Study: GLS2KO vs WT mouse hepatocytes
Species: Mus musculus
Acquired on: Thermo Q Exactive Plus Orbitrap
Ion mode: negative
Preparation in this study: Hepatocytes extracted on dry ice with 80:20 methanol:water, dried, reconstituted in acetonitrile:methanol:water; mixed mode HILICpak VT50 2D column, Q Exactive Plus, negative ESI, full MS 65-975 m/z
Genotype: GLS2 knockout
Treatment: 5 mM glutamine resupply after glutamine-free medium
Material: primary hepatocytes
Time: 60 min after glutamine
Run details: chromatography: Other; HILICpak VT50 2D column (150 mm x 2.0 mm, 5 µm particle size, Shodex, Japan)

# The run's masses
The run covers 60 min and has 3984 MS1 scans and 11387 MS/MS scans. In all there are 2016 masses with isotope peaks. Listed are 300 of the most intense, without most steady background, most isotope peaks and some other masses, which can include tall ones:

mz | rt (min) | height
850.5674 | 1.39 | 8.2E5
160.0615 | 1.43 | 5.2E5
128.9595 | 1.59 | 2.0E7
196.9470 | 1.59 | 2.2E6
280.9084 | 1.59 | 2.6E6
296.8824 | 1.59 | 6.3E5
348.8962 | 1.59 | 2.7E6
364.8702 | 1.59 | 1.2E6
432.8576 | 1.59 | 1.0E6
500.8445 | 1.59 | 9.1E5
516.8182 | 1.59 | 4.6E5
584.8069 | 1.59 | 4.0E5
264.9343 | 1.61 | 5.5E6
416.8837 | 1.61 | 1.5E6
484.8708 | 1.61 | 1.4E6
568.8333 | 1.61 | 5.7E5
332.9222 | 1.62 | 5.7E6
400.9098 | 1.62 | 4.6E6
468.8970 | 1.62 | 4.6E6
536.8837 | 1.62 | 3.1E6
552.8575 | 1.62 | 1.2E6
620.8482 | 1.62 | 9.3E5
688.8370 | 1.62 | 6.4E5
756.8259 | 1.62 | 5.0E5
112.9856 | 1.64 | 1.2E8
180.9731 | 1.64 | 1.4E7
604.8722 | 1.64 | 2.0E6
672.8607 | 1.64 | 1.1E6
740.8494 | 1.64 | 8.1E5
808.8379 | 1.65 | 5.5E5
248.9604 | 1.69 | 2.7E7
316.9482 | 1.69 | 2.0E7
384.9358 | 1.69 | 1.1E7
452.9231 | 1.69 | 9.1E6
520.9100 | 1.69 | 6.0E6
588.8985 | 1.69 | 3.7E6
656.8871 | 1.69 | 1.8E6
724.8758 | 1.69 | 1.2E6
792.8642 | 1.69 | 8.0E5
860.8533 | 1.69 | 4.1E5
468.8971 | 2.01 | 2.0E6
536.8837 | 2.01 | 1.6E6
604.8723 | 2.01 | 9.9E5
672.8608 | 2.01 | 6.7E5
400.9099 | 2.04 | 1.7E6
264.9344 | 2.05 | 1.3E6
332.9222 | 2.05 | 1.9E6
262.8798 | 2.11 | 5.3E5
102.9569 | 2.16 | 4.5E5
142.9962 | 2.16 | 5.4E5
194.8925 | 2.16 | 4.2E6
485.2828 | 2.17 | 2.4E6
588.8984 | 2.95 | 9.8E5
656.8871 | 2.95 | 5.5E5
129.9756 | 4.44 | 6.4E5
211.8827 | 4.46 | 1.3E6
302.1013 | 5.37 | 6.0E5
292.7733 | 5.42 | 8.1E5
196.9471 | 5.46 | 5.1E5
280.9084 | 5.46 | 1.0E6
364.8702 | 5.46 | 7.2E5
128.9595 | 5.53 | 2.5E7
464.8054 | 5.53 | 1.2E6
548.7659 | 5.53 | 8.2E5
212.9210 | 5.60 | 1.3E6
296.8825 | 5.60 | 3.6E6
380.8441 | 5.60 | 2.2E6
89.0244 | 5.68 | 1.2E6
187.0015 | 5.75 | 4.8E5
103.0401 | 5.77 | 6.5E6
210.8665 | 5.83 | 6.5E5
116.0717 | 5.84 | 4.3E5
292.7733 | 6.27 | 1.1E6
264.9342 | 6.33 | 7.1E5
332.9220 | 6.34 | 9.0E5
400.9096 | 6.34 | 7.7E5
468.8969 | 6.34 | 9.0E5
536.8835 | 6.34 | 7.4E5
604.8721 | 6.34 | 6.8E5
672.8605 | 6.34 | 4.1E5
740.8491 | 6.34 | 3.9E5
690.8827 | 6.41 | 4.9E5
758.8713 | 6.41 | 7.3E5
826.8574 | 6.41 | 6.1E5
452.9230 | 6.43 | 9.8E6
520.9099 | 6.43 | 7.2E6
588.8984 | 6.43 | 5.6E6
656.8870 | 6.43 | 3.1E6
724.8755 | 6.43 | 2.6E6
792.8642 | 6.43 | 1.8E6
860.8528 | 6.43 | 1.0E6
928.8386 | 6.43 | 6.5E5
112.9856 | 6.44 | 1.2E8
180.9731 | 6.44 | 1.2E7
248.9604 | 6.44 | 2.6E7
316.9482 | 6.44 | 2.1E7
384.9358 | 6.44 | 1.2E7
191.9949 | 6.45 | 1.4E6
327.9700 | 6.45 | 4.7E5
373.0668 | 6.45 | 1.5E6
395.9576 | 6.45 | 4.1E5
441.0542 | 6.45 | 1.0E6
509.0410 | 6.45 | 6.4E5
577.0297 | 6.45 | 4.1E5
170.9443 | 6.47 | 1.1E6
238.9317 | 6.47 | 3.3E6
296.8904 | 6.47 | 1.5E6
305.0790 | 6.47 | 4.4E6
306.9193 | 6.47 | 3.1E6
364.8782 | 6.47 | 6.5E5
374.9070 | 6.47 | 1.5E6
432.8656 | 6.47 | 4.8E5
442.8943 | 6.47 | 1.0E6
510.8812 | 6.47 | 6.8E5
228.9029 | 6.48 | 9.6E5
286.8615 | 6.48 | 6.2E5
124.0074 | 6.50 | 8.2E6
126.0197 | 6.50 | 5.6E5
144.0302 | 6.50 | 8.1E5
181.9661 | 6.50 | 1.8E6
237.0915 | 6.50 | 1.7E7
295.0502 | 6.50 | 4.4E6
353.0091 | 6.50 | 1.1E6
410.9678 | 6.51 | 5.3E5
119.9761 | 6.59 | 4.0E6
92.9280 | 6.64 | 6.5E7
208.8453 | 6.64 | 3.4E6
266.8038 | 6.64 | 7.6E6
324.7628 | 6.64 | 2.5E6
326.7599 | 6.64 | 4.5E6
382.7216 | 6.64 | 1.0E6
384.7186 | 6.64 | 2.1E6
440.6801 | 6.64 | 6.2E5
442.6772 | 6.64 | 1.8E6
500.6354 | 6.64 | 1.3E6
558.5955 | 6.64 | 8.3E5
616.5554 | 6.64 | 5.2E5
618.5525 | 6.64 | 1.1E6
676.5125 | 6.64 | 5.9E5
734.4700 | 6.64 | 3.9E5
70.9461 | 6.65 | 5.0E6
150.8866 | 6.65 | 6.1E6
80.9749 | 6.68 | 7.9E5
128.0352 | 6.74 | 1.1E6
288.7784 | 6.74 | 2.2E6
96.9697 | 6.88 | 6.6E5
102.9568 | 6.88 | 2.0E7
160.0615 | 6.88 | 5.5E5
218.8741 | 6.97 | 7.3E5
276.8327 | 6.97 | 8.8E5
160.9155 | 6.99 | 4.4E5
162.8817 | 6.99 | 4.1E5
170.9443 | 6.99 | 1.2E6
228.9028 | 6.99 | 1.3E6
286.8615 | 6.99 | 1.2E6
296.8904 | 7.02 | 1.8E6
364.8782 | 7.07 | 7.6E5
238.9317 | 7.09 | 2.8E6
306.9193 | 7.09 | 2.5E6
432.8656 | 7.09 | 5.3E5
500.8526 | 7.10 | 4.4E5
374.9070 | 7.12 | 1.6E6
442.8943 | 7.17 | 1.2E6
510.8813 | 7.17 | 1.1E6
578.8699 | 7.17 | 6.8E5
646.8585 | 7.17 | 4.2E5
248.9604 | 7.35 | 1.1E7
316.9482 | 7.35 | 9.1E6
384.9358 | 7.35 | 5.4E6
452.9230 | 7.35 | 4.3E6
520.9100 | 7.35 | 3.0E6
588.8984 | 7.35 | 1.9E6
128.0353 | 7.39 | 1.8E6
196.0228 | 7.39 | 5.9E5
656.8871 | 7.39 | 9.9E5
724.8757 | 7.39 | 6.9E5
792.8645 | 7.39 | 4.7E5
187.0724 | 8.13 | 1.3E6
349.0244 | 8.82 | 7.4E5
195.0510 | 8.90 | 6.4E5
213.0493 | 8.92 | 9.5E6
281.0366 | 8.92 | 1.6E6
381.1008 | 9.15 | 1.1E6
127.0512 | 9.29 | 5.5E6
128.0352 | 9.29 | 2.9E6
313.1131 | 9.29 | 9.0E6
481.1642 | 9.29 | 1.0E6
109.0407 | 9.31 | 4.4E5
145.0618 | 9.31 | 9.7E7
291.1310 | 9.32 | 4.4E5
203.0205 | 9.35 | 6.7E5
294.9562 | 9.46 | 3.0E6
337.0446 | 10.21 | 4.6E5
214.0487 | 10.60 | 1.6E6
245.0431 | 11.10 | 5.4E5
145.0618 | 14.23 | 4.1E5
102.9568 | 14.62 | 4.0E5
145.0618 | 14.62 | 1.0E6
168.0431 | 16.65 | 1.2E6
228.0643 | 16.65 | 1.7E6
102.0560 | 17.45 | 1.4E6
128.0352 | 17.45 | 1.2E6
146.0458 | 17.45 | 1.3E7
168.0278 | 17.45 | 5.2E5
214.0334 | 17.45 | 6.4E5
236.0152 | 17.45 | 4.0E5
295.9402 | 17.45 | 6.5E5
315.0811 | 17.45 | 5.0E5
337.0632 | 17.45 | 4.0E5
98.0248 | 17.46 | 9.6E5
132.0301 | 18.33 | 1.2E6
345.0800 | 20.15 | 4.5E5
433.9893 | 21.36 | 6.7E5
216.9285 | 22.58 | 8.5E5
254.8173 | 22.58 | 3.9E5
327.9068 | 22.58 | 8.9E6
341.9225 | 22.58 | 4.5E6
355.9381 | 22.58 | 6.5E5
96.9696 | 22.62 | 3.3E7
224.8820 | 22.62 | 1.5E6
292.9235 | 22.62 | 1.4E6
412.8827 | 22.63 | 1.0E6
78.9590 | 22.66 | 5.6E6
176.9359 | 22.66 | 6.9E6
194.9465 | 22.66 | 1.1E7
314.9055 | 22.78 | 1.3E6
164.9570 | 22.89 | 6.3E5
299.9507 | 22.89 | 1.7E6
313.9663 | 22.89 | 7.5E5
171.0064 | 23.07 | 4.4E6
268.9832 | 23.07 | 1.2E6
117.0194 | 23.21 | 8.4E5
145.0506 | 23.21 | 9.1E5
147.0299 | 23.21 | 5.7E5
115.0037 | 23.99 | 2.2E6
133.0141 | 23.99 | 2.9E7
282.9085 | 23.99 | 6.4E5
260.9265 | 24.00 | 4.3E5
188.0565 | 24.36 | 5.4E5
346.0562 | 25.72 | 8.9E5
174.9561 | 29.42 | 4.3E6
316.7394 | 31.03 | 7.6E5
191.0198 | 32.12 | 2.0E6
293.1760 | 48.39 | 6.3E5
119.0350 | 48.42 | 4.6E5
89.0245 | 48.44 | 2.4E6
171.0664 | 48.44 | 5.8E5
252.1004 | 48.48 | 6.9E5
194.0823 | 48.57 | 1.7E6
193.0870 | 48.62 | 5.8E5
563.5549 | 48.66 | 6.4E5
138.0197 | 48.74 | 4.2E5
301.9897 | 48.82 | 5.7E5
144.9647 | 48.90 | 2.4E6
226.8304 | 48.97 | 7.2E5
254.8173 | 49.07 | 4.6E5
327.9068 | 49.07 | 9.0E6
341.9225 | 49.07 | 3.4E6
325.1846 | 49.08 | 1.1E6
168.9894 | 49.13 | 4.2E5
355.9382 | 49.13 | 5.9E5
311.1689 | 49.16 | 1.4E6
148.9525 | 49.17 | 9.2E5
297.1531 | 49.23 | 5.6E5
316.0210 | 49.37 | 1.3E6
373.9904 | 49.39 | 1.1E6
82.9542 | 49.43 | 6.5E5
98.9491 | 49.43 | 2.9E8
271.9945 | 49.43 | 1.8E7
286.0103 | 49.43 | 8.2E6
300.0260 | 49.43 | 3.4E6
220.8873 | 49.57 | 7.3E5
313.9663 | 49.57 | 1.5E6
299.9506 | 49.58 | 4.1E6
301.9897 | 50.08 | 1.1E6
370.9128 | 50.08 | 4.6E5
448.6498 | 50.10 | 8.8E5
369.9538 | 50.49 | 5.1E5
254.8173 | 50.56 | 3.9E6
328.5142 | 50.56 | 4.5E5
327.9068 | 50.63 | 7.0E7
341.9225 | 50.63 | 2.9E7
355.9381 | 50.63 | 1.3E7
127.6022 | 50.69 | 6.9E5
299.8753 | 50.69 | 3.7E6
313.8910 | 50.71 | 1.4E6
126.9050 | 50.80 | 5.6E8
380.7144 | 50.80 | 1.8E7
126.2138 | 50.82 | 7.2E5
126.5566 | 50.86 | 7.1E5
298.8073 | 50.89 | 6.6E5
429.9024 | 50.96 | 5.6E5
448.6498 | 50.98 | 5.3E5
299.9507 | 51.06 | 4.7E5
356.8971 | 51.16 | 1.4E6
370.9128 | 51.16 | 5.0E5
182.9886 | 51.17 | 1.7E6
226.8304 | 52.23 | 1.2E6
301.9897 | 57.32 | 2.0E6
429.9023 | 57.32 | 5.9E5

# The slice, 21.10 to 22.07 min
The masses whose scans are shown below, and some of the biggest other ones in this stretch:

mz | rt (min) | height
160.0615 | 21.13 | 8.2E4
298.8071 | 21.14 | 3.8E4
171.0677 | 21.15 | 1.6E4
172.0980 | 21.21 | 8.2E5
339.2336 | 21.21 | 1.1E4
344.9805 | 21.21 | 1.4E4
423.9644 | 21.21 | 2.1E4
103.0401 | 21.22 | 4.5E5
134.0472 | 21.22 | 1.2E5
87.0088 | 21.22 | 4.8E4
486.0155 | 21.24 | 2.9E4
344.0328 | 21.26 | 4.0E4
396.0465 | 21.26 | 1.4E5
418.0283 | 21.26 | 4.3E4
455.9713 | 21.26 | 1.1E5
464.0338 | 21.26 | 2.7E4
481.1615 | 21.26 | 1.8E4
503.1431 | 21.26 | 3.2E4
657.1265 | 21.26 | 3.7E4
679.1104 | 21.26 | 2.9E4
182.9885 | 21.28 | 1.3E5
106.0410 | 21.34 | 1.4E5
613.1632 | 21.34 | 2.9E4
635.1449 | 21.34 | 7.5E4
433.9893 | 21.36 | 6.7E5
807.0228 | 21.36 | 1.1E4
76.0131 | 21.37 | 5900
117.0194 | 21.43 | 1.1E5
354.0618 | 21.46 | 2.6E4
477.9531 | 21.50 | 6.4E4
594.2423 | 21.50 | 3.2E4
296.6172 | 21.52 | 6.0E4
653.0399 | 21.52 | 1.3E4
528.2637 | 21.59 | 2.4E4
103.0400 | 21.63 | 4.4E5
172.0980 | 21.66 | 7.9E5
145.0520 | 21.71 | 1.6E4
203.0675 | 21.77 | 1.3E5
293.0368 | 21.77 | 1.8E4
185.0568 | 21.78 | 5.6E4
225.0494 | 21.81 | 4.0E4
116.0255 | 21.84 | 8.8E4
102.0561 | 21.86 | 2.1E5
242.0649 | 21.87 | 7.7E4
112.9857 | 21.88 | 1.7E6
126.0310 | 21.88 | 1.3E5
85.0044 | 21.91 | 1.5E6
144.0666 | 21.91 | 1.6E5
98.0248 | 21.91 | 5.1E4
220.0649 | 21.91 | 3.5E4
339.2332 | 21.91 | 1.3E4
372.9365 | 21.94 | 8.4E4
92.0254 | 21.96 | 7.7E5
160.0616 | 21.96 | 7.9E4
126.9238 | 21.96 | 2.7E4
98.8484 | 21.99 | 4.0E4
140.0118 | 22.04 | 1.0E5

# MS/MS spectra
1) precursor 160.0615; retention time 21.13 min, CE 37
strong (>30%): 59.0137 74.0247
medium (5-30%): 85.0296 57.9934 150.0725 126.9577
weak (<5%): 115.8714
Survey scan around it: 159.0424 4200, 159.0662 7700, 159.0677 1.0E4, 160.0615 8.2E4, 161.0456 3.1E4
The ion is C6H10NO4-. Confidence 1.00.
Annotated peaks: 57.9934: CNO2-; 59.0137: C2H3O2-; 74.0247: C2H4NO2- (C4H6O2 lost); 85.0296: C4H5O2- (C2H5NO2 lost)

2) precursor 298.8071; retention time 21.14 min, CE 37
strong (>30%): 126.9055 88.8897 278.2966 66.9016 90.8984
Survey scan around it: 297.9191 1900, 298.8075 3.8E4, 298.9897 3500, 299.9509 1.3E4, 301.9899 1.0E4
Reads as inorganic or metal-containing ion. Confidence 0.65.

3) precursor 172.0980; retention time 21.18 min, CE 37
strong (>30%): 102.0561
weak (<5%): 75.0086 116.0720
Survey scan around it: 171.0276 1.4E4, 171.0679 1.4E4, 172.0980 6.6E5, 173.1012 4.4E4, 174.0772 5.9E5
C8H14NO3-; most likely C8H15NO3 as [M-H]-. No structure assigned. Confidence 0.98. Likely class: Carboxylic acids and derivatives.
Annotated peaks: 102.0561: C4H8NO2- (C4H6O lost)

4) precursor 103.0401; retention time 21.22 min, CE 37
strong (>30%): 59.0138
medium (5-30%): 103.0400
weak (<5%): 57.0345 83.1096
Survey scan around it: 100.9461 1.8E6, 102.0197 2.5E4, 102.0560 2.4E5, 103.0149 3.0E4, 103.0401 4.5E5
The ion is C4H7O3-. Confidence 1.00.
Annotated peaks: 57.0345: C3H5O- (CH2O2 lost); 59.0138: C2H3O2- (C2H4O lost); 103.0400: C4H7O3- (precursor)

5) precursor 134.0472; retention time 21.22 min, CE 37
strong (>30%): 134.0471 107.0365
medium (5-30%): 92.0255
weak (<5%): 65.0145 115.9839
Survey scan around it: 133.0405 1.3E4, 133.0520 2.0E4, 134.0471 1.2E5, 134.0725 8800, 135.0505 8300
The ion is C5H4N5-. Confidence 1.00.
Annotated peaks: 65.0145: C3HN2- (C2H3N3 lost); 92.0255: C4H2N3- (CH2N2 lost); 107.0365: C4H3N4- (HCN lost); 134.0471: C5H4N5- (precursor)

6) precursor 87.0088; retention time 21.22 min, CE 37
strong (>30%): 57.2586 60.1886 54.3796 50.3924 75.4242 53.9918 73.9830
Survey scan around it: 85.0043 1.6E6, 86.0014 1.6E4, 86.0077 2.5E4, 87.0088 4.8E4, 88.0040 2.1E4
Ion formula probably C3H3O3-. May be an in-source fragment. Much of the strong signal is not assigned to this ion.

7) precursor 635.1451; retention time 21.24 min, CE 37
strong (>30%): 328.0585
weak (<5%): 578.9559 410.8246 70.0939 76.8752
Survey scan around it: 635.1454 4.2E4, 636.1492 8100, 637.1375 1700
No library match. Ranked ion formulas (unconfirmed): C25H31O19- 0.20.

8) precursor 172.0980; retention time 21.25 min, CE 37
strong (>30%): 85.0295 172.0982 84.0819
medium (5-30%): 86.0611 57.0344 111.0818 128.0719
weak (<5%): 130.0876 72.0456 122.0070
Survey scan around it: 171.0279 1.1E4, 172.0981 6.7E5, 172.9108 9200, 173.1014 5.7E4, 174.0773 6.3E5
The ion is C8H14NO3-. Confidence 1.00.
Annotated peaks: 57.0344: C3H5O-; 84.0819: C5H10N- (C3H4O3 lost); 85.0295: C4H5O2- (C4H9NO lost); 86.0611: C4H8NO- (C4H6O2 lost); 111.0818: C7H11O- (CH3NO2 lost); 128.0719: C6H10NO2- (C2H4O lost); 130.0876: C6H12NO2- (C2H2O lost); 172.0982: C8H14NO3- (precursor)

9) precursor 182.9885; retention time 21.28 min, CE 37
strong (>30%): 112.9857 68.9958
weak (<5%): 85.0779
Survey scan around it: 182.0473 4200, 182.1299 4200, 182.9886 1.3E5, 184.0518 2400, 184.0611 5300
The ion is C3HF6O2-. Confidence 0.92.
Annotated peaks: 68.9958: CF3-; 112.9857: C2F3O2- (CHF3 lost)

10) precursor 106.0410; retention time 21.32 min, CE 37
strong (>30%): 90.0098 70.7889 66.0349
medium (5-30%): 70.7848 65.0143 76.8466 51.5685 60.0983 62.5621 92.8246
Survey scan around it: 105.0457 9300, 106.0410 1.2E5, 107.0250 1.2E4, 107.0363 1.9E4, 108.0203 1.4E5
The ion is C5H4N3-. Confidence 0.99.
Annotated peaks: 65.0143: C3HN2- (C2H3N lost); 66.0349: C4H4N- (CN2 lost); 90.0098: C4N3- (CH4 lost)

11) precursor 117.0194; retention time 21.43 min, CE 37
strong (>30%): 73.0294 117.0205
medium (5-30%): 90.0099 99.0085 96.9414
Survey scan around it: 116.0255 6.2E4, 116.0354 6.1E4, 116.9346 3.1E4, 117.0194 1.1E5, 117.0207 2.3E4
C4H5O4-; most likely C4H6O4 as [M-H]-. No structure assigned. Confidence 0.99.
Annotated peaks: 73.0294: C3H5O2- (CO2 lost); 99.0085: C4H3O3- (H2O lost); 117.0205: C4H5O4- (precursor)
Ranked candidates for C4H6O4 [M-H]-: 0.30 Succinic acid, O=C(O)CCC(=O)O; 0.04 Methylmalonic acid, CC(C(=O)O)C(=O)O; 0.66 not listed

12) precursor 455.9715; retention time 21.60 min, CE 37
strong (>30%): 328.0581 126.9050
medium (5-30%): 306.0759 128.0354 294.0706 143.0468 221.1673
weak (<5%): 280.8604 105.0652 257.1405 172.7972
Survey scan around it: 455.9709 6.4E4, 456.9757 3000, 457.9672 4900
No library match. No confident formula.

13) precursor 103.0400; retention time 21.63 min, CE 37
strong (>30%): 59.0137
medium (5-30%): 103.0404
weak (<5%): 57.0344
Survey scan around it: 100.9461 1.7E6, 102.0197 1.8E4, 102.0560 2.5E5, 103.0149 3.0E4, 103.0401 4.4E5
The ion is C4H7O3-. Confidence 1.00.
Annotated peaks: 59.0137: C2H3O2- (C2H4O lost); 103.0404: C4H7O3- (precursor)

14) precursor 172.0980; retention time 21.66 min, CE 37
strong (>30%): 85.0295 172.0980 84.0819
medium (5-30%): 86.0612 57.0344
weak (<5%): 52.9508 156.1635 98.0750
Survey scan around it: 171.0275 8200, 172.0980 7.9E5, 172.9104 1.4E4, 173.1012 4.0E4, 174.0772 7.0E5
The ion is C8H14NO3-. Confidence 1.00.
Annotated peaks: 57.0344: C3H5O-; 84.0819: C5H10N- (C3H4O3 lost); 85.0295: C4H5O2- (C4H9NO lost); 86.0612: C4H8NO- (C4H6O2 lost); 172.0980: C8H14NO3- (precursor)

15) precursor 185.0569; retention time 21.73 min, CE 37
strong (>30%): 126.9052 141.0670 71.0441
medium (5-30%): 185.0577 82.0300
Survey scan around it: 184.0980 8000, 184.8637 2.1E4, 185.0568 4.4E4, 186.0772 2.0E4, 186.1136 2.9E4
Ion formula probably C7H9N2O4-. Much of the strong signal is not assigned to this ion.

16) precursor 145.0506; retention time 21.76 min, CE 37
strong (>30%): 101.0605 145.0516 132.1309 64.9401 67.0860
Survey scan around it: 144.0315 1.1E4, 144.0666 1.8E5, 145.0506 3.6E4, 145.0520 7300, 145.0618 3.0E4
The ion is C6H9O4-. The spectrum may be mixed.

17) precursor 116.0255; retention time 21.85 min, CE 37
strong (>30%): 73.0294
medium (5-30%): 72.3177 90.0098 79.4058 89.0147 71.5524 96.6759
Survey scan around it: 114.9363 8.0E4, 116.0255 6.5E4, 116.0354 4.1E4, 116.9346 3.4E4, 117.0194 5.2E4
The ion is C6H2N3-. A better scan would help confirm this. Much of the strong signal is not assigned to this ion.

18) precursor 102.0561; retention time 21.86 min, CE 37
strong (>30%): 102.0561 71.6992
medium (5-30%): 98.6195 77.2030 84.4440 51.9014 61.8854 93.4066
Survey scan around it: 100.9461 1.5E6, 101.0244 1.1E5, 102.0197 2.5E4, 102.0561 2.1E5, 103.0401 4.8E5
Ion formula probably C4H8NO2-. May be an in-source fragment. Much of the strong signal is not assigned to this ion.

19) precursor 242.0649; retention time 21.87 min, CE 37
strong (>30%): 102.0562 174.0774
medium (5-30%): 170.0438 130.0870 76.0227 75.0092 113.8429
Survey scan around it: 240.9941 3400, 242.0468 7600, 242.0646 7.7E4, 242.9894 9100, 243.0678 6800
C8H13NNaO6-; most likely C7H13NO4 as [M-H+HCOONa]-. No structure assigned. Confidence 0.92. Likely class: Carboxylic acids and derivatives. Another ion of the same compound would help confirm this.
Annotated peaks: 75.0092: C2H3O3-; 102.0562: C4H8NO2-; 130.0870: C6H12NO2-; 170.0438: C5H9NNaO4- (C3H4O2 lost); 174.0774: C7H12NO4- (CHNaO2 lost)

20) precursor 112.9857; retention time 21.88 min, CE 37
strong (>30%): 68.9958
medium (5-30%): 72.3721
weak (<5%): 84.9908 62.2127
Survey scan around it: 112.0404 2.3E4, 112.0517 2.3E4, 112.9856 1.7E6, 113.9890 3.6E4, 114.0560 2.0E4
Tentatively Trifluoroacetic acid, O=C(O)C(F)(F)F or a related isomer (C2HF3O2, [M-H]-). Confidence 0.52. Likely class: Carboxylic acids and derivatives.
Annotated peaks: 68.9958: CF3- (CO2 lost); 84.9908: CF3O- (CO lost)
Ranked candidates for C2HF3O2 [M-H]-: 0.48 Trifluoroacetic acid, O=C(O)C(F)(F)F; 0.52 not listed

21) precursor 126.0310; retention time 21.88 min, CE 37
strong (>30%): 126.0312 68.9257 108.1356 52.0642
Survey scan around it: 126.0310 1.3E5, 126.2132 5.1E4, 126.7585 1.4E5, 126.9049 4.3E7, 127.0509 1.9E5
Ion formula probably C4H4N3O2-. Much of the strong signal is not assigned to this ion.

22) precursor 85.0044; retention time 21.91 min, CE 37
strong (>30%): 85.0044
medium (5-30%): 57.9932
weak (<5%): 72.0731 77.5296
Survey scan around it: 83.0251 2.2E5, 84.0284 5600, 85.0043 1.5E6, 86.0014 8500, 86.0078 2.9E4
C2HN2O2-; most likely C2H2N2O2 as [M-H]-. No structure assigned. Confidence 0.92.
Annotated peaks: 57.9932: CNO2- (HCN lost); 85.0044: C2HN2O2- (precursor)

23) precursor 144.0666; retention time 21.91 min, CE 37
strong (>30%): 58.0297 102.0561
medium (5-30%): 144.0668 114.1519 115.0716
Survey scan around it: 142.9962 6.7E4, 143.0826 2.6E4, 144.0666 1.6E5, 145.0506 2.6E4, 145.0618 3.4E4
Tentatively 4-acetamidobutanoate, CC(=O)NCCCC(=O)O or a related isomer (C6H11NO3, [M-H]-). Confidence 0.63. Likely class: Carboxylic acids and derivatives.
Annotated peaks: 58.0297: C2H4NO- (C4H6O2 lost); 102.0561: C4H8NO2- (C2H2O lost); 144.0668: C6H10NO3- (precursor)
Ranked candidates for C6H11NO3 [M-H]-: 0.48 4-acetamidobutanoate, CC(=O)NCCCC(=O)O; 0.07 2-acetamidobutanoic acid, CCC(NC(C)=O)C(=O)O; 0.45 not listed

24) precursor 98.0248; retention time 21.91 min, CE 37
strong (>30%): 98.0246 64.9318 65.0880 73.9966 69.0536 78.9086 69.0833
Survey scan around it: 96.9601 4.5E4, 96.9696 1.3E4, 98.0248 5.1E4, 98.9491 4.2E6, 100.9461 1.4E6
Ion formula probably C4H4NO2-. Much of the strong signal is not assigned to this ion.

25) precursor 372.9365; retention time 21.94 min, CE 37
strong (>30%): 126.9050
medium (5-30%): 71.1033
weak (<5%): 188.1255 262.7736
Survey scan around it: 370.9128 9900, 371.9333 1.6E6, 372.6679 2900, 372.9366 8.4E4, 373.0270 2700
Reads as inorganic or metal-containing ion. Confidence 0.65.

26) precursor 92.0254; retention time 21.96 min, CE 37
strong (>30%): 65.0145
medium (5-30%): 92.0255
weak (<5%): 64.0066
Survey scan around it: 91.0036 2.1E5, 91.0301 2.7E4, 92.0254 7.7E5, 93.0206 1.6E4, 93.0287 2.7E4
C4H2N3-; most likely C4H3N3 as [M-H]-. No structure assigned. Confidence 0.99. Likely class: Organonitrogen compounds.
Annotated peaks: 65.0145: C3HN2- (HCN lost); 92.0255: C4H2N3- (precursor)
Ranked candidates for C4H3N3 [M-H]-: 0.47 2-(aminomethylidene)propanedinitrile, N#CC(C#N)=CN; 0.05 2-aminobut-2-enedinitrile, N#CC=C(N)C#N; 0.04 1H-pyrazole-4-carbonitrile, N#Cc1cn[nH]c1; 0.44 not listed

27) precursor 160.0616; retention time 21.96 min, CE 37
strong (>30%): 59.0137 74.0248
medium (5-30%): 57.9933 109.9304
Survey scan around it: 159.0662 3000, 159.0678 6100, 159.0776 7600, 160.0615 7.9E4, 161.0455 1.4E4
The ion is C6H10NO4-. Confidence 1.00.
Annotated peaks: 57.9933: CNO2-; 59.0137: C2H3O2-; 74.0248: C2H4NO2- (C4H6O2 lost)

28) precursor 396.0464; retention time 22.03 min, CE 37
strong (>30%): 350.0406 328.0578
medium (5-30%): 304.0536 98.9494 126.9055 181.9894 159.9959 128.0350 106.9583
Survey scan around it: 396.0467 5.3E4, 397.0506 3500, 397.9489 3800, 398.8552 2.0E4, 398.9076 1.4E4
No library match. No confident formula. Losses from the precursor: CH2O2 to 350.0406.

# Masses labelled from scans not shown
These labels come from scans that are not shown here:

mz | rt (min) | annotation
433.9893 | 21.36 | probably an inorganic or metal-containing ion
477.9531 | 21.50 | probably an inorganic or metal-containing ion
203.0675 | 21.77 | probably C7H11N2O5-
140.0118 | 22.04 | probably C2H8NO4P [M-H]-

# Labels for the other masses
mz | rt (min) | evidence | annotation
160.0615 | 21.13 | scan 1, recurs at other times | C6H10NO4- (perhaps background, or a peak's tail)
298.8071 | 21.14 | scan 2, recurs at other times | probably an inorganic or metal-containing ion (perhaps background, or a peak's tail)
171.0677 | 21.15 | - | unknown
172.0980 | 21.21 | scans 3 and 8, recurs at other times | probably C8H15NO3 [M-H]- (perhaps background, or a peak's tail)
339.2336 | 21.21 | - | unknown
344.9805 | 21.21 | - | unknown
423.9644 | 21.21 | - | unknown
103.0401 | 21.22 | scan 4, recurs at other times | C4H7O3- (perhaps background, or a peak's tail)
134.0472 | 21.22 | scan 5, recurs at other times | C5H4N5- (perhaps background, or a peak's tail)
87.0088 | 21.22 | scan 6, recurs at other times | tentatively C3H3O3- (the spectrum may be mixed) (perhaps background, or a peak's tail)
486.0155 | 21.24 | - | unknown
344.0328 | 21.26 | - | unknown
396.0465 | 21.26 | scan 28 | unknown
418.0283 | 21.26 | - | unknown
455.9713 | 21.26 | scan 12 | unknown
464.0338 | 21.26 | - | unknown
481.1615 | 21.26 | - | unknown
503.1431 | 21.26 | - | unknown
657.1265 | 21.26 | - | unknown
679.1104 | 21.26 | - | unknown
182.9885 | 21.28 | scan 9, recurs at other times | C3HF6O2- (perhaps background, or a peak's tail)
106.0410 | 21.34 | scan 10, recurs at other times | C5H4N3- (perhaps background, or a peak's tail)
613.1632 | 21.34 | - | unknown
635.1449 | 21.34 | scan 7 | unknown
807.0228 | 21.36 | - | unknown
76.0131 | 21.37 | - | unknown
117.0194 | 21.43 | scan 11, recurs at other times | probably C4H6O4 [M-H]- (perhaps background, or a peak's tail)
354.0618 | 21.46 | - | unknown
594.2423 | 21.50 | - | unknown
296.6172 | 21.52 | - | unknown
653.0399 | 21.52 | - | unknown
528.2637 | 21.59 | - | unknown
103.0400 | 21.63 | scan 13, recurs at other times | C4H7O3- (perhaps background, or a peak's tail)
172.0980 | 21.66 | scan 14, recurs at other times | C8H14NO3- (perhaps background, or a peak's tail)
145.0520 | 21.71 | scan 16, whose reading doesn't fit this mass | unknown
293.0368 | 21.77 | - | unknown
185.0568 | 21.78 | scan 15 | tentatively C7H9N2O4- (the spectrum may be mixed)
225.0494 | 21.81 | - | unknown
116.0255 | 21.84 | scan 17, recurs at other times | probably C6H2N3- (the spectrum may be mixed) (perhaps background, or a peak's tail)
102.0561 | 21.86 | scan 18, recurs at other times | tentatively C4H8NO2- (the spectrum may be mixed) (perhaps background, or a peak's tail)
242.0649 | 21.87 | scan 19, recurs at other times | probably C7H13NO4 [M-H+HCOONa]- (perhaps background, or a peak's tail)
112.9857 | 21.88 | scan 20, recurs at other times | tentatively Trifluoroacetic acid or an isomer, C2HF3O2 [M-H]-, usually a lab contaminant (perhaps background, or a peak's tail)
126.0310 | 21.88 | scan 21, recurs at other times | tentatively C4H4N3O2- (the spectrum may be mixed) (perhaps background, or a peak's tail)
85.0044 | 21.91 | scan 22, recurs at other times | probably C2H2N2O2 [M-H]- (perhaps background, or a peak's tail)
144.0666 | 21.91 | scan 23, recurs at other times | tentatively 4-acetamidobutanoate or an isomer, C6H11NO3 [M-H]- (perhaps background, or a peak's tail)
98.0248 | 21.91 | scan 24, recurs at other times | tentatively C4H4NO2- (the spectrum may be mixed) (perhaps background, or a peak's tail)
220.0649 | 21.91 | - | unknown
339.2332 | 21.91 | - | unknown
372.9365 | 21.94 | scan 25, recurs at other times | probably an inorganic or metal-containing ion (perhaps background, or a peak's tail)
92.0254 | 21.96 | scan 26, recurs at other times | probably C4H3N3 [M-H]- (perhaps background, or a peak's tail)
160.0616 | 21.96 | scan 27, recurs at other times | C6H10NO4- (perhaps background, or a peak's tail)
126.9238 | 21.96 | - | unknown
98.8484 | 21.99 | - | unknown